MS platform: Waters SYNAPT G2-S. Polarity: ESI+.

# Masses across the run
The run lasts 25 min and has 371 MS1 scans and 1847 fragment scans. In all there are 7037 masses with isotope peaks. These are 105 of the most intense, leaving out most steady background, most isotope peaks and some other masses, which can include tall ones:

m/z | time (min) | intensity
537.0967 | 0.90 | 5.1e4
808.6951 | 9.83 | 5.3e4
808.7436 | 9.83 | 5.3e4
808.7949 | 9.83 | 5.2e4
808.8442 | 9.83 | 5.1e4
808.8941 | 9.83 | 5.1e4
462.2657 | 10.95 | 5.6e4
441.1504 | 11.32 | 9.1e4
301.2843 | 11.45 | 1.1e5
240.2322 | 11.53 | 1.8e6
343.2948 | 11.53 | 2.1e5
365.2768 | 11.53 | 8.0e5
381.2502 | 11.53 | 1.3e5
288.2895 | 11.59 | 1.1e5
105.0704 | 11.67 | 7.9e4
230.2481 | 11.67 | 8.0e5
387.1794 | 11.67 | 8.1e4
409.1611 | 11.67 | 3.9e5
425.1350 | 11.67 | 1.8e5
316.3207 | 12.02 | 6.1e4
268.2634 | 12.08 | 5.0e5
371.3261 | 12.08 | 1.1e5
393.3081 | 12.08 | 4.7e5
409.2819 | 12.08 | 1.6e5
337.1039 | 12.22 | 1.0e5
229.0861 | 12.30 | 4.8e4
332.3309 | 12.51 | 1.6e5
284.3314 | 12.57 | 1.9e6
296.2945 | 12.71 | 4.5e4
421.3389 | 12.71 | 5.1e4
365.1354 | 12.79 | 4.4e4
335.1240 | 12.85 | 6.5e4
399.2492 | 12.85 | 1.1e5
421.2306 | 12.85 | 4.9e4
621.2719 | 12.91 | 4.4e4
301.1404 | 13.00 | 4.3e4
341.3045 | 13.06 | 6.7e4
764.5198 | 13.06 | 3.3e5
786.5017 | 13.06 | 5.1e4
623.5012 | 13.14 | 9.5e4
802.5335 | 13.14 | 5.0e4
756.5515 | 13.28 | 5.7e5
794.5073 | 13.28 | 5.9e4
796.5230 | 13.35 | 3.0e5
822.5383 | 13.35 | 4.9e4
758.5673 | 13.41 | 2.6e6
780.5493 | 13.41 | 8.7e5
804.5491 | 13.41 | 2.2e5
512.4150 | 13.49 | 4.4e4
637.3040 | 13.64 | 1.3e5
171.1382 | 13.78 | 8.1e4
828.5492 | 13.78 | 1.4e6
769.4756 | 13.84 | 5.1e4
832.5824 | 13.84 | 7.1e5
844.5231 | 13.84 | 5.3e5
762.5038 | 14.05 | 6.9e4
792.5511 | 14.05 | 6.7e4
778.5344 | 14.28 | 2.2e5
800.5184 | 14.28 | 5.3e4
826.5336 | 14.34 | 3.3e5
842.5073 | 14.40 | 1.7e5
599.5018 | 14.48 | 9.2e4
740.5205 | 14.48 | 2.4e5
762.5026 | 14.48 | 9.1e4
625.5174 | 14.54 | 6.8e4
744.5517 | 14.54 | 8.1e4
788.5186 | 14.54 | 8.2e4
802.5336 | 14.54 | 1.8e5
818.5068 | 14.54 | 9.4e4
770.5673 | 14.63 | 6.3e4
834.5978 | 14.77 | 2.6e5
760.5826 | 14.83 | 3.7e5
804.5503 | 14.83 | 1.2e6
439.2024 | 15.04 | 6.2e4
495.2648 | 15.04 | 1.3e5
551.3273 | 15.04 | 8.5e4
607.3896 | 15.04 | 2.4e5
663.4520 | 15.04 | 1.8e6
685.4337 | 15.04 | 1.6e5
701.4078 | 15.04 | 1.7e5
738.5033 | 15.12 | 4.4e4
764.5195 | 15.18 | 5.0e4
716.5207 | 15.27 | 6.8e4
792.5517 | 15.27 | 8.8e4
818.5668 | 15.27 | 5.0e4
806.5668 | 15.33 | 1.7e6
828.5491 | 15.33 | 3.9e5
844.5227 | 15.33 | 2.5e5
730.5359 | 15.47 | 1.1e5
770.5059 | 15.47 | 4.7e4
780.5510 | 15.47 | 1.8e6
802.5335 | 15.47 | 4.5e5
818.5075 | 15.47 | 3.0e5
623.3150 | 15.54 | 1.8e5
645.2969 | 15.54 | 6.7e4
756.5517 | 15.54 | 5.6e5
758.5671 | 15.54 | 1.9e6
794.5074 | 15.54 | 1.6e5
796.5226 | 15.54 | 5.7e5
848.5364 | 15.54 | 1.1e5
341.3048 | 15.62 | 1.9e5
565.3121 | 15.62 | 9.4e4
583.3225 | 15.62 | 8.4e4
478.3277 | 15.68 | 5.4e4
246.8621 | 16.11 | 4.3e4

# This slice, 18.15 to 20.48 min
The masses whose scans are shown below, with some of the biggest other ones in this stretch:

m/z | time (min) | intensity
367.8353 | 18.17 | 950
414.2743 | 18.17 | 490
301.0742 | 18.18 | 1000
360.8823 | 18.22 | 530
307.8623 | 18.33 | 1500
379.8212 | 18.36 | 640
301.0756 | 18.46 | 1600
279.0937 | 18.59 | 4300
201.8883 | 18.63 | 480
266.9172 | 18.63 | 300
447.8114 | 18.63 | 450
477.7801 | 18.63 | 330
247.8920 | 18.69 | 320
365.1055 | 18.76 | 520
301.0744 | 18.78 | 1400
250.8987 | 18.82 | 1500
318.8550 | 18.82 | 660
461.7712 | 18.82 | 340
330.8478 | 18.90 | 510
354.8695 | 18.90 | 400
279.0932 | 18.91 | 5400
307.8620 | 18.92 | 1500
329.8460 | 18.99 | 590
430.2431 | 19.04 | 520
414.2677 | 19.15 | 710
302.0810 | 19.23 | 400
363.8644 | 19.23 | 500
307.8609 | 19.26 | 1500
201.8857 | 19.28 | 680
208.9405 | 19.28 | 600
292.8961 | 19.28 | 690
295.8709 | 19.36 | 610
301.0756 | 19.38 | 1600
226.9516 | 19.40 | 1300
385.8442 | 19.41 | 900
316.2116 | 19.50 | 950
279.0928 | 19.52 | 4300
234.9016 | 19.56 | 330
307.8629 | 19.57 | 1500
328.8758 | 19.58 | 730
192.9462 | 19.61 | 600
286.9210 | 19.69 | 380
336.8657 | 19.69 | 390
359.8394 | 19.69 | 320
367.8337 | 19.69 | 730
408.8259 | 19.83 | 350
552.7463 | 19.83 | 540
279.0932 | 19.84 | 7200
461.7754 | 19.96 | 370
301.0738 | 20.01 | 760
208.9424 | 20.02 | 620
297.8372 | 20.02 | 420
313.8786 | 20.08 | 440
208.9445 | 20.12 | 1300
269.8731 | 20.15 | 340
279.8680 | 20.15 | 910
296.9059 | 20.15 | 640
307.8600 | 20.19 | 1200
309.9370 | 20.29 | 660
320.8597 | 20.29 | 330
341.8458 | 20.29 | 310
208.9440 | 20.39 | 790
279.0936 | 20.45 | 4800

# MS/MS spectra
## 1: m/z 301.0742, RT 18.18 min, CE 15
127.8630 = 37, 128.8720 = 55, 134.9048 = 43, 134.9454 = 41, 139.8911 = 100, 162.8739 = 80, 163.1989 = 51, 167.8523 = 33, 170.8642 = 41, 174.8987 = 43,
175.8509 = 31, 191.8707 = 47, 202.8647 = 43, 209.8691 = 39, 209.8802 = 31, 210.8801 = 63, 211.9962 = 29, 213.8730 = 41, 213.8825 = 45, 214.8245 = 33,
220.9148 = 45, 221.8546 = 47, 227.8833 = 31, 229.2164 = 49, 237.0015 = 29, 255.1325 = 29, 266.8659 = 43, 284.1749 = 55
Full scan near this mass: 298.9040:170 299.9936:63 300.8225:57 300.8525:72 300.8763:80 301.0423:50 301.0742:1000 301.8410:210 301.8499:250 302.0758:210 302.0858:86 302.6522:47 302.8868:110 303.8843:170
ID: The ion is C18H15NaOP+. Another ion of the same compound would help confirm this. Some main peaks are unassigned, so the spectrum may be mixed.

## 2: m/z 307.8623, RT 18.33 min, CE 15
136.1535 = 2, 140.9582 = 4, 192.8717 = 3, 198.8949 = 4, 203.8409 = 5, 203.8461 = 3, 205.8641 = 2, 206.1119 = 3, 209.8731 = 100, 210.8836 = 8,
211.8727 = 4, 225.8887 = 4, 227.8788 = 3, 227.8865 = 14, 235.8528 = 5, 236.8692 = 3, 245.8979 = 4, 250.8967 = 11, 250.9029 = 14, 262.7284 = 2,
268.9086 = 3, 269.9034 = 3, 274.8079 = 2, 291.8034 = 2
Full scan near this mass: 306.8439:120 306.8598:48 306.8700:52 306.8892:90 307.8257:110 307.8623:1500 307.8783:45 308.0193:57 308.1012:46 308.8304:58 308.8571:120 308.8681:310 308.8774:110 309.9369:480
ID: Reads as inorganic or metal-containing ion. (p = 0.80)

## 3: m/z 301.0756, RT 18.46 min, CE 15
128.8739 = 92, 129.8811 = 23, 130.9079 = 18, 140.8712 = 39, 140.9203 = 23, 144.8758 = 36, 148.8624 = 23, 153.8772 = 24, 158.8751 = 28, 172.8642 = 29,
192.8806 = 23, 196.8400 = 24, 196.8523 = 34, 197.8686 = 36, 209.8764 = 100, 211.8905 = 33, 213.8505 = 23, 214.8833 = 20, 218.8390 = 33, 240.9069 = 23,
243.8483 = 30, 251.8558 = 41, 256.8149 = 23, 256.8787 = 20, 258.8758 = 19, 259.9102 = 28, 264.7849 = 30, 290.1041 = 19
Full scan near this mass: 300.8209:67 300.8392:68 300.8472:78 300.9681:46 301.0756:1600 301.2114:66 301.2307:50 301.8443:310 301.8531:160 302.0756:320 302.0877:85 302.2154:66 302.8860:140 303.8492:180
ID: Ion formula probably C18H15NaOP+. Another ion of the same compound would help confirm this. Some main peaks are unassigned, so the spectrum may be mixed.

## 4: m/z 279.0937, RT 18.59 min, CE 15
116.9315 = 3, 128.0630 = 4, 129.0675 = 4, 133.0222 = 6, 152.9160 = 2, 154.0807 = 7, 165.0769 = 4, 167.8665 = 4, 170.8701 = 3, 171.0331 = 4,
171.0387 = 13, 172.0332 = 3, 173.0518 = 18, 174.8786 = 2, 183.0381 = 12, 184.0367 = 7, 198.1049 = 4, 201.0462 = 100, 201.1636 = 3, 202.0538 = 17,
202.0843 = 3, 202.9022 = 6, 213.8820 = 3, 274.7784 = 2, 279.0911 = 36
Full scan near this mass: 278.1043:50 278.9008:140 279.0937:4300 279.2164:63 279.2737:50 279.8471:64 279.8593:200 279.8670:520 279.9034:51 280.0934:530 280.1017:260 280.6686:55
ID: Tentatively Triphenylphosphine oxide, O=P(c1ccccc1)(c1ccccc1)c1ccccc1 (C18H15OP, [M+H]+). A better scan would help confirm this. (p = 0.54).
Structure candidates for C18H15OP [M+H]+, most likely first:
- Triphenylphosphine oxide, O=P(c1ccccc1)(c1ccccc1)c1ccccc1, p=0.54
- none of these, p=0.46
Fragment ions:
- 279.0911 = C18H16OP+ (precursor)
- 202.0538 = C12H11OP+•
- 201.0462 = C12H10OP+ (C6H6 lost)

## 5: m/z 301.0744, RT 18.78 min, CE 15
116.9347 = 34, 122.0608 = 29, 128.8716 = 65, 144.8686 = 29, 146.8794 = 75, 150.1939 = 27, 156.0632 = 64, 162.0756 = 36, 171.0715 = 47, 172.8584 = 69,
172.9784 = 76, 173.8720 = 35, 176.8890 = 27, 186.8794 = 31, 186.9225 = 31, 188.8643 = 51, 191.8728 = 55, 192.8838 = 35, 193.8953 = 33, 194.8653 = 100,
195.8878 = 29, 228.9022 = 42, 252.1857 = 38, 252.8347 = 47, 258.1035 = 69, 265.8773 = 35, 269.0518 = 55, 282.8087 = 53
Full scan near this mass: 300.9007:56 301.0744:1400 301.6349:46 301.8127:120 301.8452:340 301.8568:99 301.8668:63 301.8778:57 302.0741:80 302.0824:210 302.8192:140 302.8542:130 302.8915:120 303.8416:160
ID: Ion formula probably C18H15NaOP+. Another ion of the same compound would help confirm this. Some main peaks are unassigned, so the spectrum may be mixed.

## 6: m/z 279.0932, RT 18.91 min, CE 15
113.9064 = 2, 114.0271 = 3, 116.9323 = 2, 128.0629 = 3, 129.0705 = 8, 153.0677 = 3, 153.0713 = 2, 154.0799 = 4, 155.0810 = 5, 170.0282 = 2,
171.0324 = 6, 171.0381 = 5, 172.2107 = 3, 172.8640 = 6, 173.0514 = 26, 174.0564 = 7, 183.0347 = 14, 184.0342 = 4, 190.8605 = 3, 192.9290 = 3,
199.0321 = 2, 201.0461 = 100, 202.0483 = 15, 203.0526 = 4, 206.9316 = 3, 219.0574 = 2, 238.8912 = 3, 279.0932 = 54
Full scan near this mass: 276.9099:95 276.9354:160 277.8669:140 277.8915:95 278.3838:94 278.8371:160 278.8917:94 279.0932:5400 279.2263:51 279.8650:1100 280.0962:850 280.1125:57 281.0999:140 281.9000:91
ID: Tentatively Triphenylphosphine oxide, O=P(c1ccccc1)(c1ccccc1)c1ccccc1 (C18H15OP, [M+H]+). A better scan would help confirm this. (p = 0.58).
Structure candidates for C18H15OP [M+H]+, most likely first:
- Triphenylphosphine oxide, O=P(c1ccccc1)(c1ccccc1)c1ccccc1, p=0.58
- 2-diphenylphosphanylphenol, Oc1ccccc1P(c1ccccc1)c1ccccc1, p=0.04
- none of these, p=0.38
Fragment ions:
- 279.0932 = C18H16OP+ (precursor)
- 201.0461 = C12H10OP+ (C6H6 lost)

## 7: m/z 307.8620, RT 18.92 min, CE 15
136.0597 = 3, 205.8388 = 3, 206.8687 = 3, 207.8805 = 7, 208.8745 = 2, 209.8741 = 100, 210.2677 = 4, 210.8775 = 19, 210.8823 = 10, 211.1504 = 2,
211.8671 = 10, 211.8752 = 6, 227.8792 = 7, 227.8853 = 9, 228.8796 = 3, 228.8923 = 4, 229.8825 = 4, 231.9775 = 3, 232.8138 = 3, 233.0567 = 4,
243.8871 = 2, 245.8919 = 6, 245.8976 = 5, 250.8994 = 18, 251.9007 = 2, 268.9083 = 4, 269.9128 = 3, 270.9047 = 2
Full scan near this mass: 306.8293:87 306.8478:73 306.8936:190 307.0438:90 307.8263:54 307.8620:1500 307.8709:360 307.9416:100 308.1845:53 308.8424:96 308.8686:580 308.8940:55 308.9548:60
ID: Reads as inorganic or metal-containing ion. (p = 0.80)

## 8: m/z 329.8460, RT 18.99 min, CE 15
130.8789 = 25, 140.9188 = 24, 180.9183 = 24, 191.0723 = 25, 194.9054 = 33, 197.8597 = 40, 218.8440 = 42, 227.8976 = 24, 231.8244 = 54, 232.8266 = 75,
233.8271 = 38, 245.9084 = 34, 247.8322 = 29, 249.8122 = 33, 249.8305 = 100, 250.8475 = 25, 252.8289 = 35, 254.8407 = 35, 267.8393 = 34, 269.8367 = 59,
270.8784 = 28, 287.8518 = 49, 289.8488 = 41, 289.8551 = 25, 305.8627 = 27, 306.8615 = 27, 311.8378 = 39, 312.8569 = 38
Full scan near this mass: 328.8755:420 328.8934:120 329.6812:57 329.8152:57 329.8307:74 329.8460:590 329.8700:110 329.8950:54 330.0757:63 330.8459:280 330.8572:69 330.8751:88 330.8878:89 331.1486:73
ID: Mass differences fit H2O to 311.8378. The spectrum may be mixed.

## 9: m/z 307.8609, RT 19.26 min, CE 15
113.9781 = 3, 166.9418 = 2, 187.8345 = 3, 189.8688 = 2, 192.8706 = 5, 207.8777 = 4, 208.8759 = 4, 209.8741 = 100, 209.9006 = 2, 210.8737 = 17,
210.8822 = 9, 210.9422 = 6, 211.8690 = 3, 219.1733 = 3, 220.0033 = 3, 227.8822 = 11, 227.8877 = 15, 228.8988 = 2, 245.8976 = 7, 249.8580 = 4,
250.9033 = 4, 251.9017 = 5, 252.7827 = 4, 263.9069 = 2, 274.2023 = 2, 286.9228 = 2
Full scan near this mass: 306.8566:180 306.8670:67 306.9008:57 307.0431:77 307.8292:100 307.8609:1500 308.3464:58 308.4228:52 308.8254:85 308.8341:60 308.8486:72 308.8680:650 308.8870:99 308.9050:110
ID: Reads as inorganic or metal-containing ion. (p = 0.80)

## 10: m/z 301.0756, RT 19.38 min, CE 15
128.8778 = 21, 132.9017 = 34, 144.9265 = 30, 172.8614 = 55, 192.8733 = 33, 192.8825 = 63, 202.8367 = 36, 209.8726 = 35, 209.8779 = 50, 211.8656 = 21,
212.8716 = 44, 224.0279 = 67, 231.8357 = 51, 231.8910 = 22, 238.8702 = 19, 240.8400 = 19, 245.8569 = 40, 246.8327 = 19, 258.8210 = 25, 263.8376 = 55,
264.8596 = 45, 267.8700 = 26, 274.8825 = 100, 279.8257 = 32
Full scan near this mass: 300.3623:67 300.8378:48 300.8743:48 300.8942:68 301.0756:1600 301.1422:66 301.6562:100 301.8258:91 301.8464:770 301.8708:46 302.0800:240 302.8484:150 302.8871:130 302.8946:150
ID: Ion formula probably C18H15NaOP+. Another ion of the same compound would help confirm this. Some main peaks are unassigned, so the spectrum may be mixed.

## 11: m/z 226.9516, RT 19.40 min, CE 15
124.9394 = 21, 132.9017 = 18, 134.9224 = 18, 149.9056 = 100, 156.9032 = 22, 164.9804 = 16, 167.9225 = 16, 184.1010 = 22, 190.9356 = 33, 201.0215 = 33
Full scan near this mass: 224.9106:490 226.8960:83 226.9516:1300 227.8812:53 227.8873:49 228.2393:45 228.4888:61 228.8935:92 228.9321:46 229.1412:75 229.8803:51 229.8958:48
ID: Reads as salt cluster ion. A better scan would help confirm this. (p = 0.78)

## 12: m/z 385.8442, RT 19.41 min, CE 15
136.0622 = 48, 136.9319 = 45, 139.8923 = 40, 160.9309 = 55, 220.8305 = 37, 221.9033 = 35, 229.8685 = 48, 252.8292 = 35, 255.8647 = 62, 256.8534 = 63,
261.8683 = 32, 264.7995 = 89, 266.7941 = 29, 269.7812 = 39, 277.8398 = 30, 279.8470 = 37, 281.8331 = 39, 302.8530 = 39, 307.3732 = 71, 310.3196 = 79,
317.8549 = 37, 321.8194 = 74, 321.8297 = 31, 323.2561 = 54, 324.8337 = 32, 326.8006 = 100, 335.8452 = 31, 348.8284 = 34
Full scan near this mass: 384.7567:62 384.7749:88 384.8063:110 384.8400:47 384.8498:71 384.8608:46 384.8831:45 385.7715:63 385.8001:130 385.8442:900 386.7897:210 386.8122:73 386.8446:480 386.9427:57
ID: Mass differences fit CH2O2 + H2O to 321.8297.

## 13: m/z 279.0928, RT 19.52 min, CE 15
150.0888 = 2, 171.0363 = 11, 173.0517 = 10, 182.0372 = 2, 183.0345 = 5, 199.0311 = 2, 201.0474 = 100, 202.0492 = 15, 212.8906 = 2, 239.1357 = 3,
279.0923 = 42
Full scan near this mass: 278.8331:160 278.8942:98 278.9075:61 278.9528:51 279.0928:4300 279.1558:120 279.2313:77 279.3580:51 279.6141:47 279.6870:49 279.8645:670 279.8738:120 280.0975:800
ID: Tentatively Triphenylphosphine oxide, O=P(c1ccccc1)(c1ccccc1)c1ccccc1 (C18H15OP, [M+H]+). (p = 0.69). Class: Benzene and substituted derivatives. A better scan would help confirm this.
Structure candidates for C18H15OP [M+H]+, most likely first:
- Triphenylphosphine oxide, O=P(c1ccccc1)(c1ccccc1)c1ccccc1, p=0.69
- none of these, p=0.31
Fragment ions:
- 279.0923 = C18H16OP+ (precursor)
- 201.0474 = C12H10OP+ (C6H6 lost)

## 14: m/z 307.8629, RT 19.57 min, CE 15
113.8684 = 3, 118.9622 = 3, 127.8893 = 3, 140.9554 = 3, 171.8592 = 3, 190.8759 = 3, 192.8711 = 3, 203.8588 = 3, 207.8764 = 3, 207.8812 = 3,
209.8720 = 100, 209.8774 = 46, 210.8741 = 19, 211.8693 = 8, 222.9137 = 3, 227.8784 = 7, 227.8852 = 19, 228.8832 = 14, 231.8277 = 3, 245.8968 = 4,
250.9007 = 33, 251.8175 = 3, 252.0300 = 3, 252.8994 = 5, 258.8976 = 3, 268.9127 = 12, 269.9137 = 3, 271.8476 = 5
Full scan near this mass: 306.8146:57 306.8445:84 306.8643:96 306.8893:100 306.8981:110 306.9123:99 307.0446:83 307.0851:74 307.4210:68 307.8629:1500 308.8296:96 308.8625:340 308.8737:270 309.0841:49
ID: Reads as inorganic or metal-containing ion. (p = 0.80)

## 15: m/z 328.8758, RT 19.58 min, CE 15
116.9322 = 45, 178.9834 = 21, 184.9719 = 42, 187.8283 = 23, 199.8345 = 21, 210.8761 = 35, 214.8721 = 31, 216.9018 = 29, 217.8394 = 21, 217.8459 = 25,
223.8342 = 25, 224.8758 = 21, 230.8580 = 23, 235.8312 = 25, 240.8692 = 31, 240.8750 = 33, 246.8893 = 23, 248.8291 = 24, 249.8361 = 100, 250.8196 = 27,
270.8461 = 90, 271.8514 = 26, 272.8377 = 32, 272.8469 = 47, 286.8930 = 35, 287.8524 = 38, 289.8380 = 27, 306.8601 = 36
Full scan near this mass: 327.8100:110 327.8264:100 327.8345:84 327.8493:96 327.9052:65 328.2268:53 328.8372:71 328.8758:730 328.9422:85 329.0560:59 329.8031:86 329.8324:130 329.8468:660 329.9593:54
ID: Mass differences fit C5H7NO3 to 199.8345.

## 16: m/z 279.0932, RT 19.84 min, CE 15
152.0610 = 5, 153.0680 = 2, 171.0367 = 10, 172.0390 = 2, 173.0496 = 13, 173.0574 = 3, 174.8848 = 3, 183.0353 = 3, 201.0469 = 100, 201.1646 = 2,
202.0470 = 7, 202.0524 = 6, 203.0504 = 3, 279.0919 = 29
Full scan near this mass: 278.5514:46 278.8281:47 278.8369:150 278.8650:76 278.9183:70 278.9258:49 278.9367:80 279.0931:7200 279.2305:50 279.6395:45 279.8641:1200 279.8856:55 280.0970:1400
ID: Tentatively Triphenylphosphine oxide, O=P(c1ccccc1)(c1ccccc1)c1ccccc1 (C18H15OP, [M+H]+). (p = 0.54). Class: Benzene and substituted derivatives. A better scan would help confirm this.
Structure candidates for C18H15OP [M+H]+, most likely first:
- Triphenylphosphine oxide, O=P(c1ccccc1)(c1ccccc1)c1ccccc1, p=0.54
- none of these, p=0.46
Fragment ions:
- 279.0919 = C18H16OP+ (precursor)
- 201.0469 = C12H10OP+ (C6H6 lost)

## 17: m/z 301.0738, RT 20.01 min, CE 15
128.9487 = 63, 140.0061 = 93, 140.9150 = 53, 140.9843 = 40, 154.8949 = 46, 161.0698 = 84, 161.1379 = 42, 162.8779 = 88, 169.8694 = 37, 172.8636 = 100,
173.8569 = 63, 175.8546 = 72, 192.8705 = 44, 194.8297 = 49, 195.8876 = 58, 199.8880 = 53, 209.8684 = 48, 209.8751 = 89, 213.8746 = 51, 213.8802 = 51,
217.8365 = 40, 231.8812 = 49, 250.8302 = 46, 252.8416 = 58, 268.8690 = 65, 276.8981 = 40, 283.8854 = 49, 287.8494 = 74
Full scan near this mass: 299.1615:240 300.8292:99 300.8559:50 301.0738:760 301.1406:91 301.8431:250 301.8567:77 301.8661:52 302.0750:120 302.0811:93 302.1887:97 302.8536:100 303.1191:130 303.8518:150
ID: The ion is C18H15NaOP+. Another ion of the same compound would help confirm this. Some main peaks are unassigned, so the spectrum may be mixed. The spectrum may be mixed.

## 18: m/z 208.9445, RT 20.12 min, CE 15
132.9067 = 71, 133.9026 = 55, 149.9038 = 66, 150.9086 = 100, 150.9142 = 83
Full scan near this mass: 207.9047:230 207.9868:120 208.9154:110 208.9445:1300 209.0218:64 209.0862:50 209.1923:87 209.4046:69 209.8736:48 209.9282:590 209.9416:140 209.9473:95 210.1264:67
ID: Reads as inorganic or metal-containing ion. (p = 0.80)

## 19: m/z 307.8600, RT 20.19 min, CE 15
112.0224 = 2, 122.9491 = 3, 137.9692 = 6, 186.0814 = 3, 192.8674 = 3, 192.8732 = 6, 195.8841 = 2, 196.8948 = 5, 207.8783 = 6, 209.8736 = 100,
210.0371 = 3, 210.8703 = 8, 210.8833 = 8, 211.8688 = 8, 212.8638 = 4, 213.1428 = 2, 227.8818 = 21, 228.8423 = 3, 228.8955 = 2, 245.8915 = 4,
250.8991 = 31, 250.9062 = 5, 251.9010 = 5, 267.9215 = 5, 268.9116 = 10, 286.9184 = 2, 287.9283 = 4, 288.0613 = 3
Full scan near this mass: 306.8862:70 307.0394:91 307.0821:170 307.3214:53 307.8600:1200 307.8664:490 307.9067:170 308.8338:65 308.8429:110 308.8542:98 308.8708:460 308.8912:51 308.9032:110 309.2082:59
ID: Reads as inorganic or metal-containing ion. (p = 0.80) The spectrum may be mixed.

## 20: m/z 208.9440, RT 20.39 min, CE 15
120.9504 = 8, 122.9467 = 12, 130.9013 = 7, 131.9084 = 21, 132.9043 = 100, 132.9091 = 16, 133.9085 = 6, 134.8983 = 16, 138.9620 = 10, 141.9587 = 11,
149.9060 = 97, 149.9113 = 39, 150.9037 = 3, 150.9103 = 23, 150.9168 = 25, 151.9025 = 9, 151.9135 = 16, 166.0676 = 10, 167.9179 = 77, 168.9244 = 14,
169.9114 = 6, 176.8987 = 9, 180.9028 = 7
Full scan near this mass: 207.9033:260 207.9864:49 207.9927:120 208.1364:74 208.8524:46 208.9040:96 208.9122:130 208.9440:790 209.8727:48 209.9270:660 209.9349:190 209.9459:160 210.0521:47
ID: Reads as inorganic or metal-containing ion. (p = 0.80)

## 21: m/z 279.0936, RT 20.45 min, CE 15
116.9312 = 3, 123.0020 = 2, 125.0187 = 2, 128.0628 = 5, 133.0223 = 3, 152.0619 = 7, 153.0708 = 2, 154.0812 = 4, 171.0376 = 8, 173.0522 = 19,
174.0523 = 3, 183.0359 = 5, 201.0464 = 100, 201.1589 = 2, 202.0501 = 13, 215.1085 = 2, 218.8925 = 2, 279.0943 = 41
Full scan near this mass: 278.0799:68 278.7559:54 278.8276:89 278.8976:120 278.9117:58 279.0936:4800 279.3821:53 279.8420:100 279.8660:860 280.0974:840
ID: Tentatively Triphenylphosphine oxide, O=P(c1ccccc1)(c1ccccc1)c1ccccc1 (C18H15OP, [M+H]+). (p = 0.52). Class: Benzene and substituted derivatives. A better scan would help confirm this.
Structure candidates for C18H15OP [M+H]+, most likely first:
- Triphenylphosphine oxide, O=P(c1ccccc1)(c1ccccc1)c1ccccc1, p=0.52
- none of these, p=0.48
Fragment ions:
- 279.0943 = C18H16OP+ (precursor)
- 201.0464 = C12H10OP+ (C6H6 lost)

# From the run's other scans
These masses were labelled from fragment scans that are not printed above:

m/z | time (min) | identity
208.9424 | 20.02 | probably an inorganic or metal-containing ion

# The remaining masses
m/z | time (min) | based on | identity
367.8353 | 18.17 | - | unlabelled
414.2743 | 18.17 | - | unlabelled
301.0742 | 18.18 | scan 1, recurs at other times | probably C18H15NaOP+ (the spectrum may be mixed) (perhaps background, or a peak's tail)
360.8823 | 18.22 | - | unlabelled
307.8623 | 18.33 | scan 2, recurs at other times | probably an inorganic or metal-containing ion (perhaps background, or a peak's tail)
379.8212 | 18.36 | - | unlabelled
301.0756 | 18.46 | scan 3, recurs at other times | tentatively C18H15NaOP+ (the spectrum may be mixed) (perhaps background, or a peak's tail)
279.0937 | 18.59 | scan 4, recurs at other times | tentatively Triphenylphosphine oxide, C18H15OP [M+H]+, usually a lab contaminant (perhaps background, or a peak's tail)
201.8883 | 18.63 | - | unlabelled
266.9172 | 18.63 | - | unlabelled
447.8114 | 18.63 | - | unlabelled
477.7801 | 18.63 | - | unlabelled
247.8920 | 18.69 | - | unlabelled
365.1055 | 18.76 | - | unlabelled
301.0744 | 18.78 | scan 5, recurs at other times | tentatively C18H15NaOP+ (the spectrum may be mixed) (perhaps background, or a peak's tail)
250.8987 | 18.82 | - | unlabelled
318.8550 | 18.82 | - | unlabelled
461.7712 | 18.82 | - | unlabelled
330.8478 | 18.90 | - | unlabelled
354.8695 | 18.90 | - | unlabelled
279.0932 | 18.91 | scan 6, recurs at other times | tentatively Triphenylphosphine oxide, C18H15OP [M+H]+, usually a lab contaminant (perhaps background, or a peak's tail)
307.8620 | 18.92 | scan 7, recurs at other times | probably an inorganic or metal-containing ion (perhaps background, or a peak's tail)
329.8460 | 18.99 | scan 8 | unlabelled
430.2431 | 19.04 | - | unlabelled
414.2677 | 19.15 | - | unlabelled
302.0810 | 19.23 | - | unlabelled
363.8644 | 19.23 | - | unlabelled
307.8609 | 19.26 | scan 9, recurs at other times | probably an inorganic or metal-containing ion (perhaps background, or a peak's tail)
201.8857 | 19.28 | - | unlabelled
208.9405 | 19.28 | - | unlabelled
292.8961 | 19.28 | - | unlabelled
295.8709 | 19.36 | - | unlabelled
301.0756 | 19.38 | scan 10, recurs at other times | tentatively C18H15NaOP+ (the spectrum may be mixed) (perhaps background, or a peak's tail)
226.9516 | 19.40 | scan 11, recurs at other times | probably a salt cluster ion (perhaps background, or a peak's tail)
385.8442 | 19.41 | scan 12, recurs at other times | unlabelled (perhaps background, or a peak's tail)
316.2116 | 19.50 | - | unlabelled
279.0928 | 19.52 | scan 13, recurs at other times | tentatively Triphenylphosphine oxide, C18H15OP [M+H]+, usually a lab contaminant (perhaps background, or a peak's tail)
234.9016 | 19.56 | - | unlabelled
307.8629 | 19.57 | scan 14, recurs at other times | probably an inorganic or metal-containing ion (perhaps background, or a peak's tail)
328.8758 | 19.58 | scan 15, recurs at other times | unlabelled (perhaps background, or a peak's tail)
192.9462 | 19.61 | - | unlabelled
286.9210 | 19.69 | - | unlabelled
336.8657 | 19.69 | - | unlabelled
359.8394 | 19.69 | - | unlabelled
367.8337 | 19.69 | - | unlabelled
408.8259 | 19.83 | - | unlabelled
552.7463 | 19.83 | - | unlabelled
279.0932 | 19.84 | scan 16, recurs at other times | tentatively Triphenylphosphine oxide, C18H15OP [M+H]+, usually a lab contaminant (perhaps background, or a peak's tail)
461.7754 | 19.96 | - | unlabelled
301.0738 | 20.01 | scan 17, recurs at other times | probably C18H15NaOP+ (the spectrum may be mixed) (perhaps background, or a peak's tail)
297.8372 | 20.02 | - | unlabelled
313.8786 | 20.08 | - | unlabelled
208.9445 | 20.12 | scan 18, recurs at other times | probably an inorganic or metal-containing ion (perhaps background, or a peak's tail)
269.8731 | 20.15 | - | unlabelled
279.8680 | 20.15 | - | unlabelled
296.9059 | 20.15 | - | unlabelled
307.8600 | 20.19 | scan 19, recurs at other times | probably an inorganic or metal-containing ion (perhaps background, or a peak's tail)
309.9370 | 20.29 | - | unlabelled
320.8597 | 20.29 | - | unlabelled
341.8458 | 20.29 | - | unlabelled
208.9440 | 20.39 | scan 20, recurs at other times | probably an inorganic or metal-containing ion (perhaps background, or a peak's tail)
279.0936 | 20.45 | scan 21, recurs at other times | tentatively Triphenylphosphine oxide, C18H15OP [M+H]+, usually a lab contaminant (perhaps background, or a peak's tail)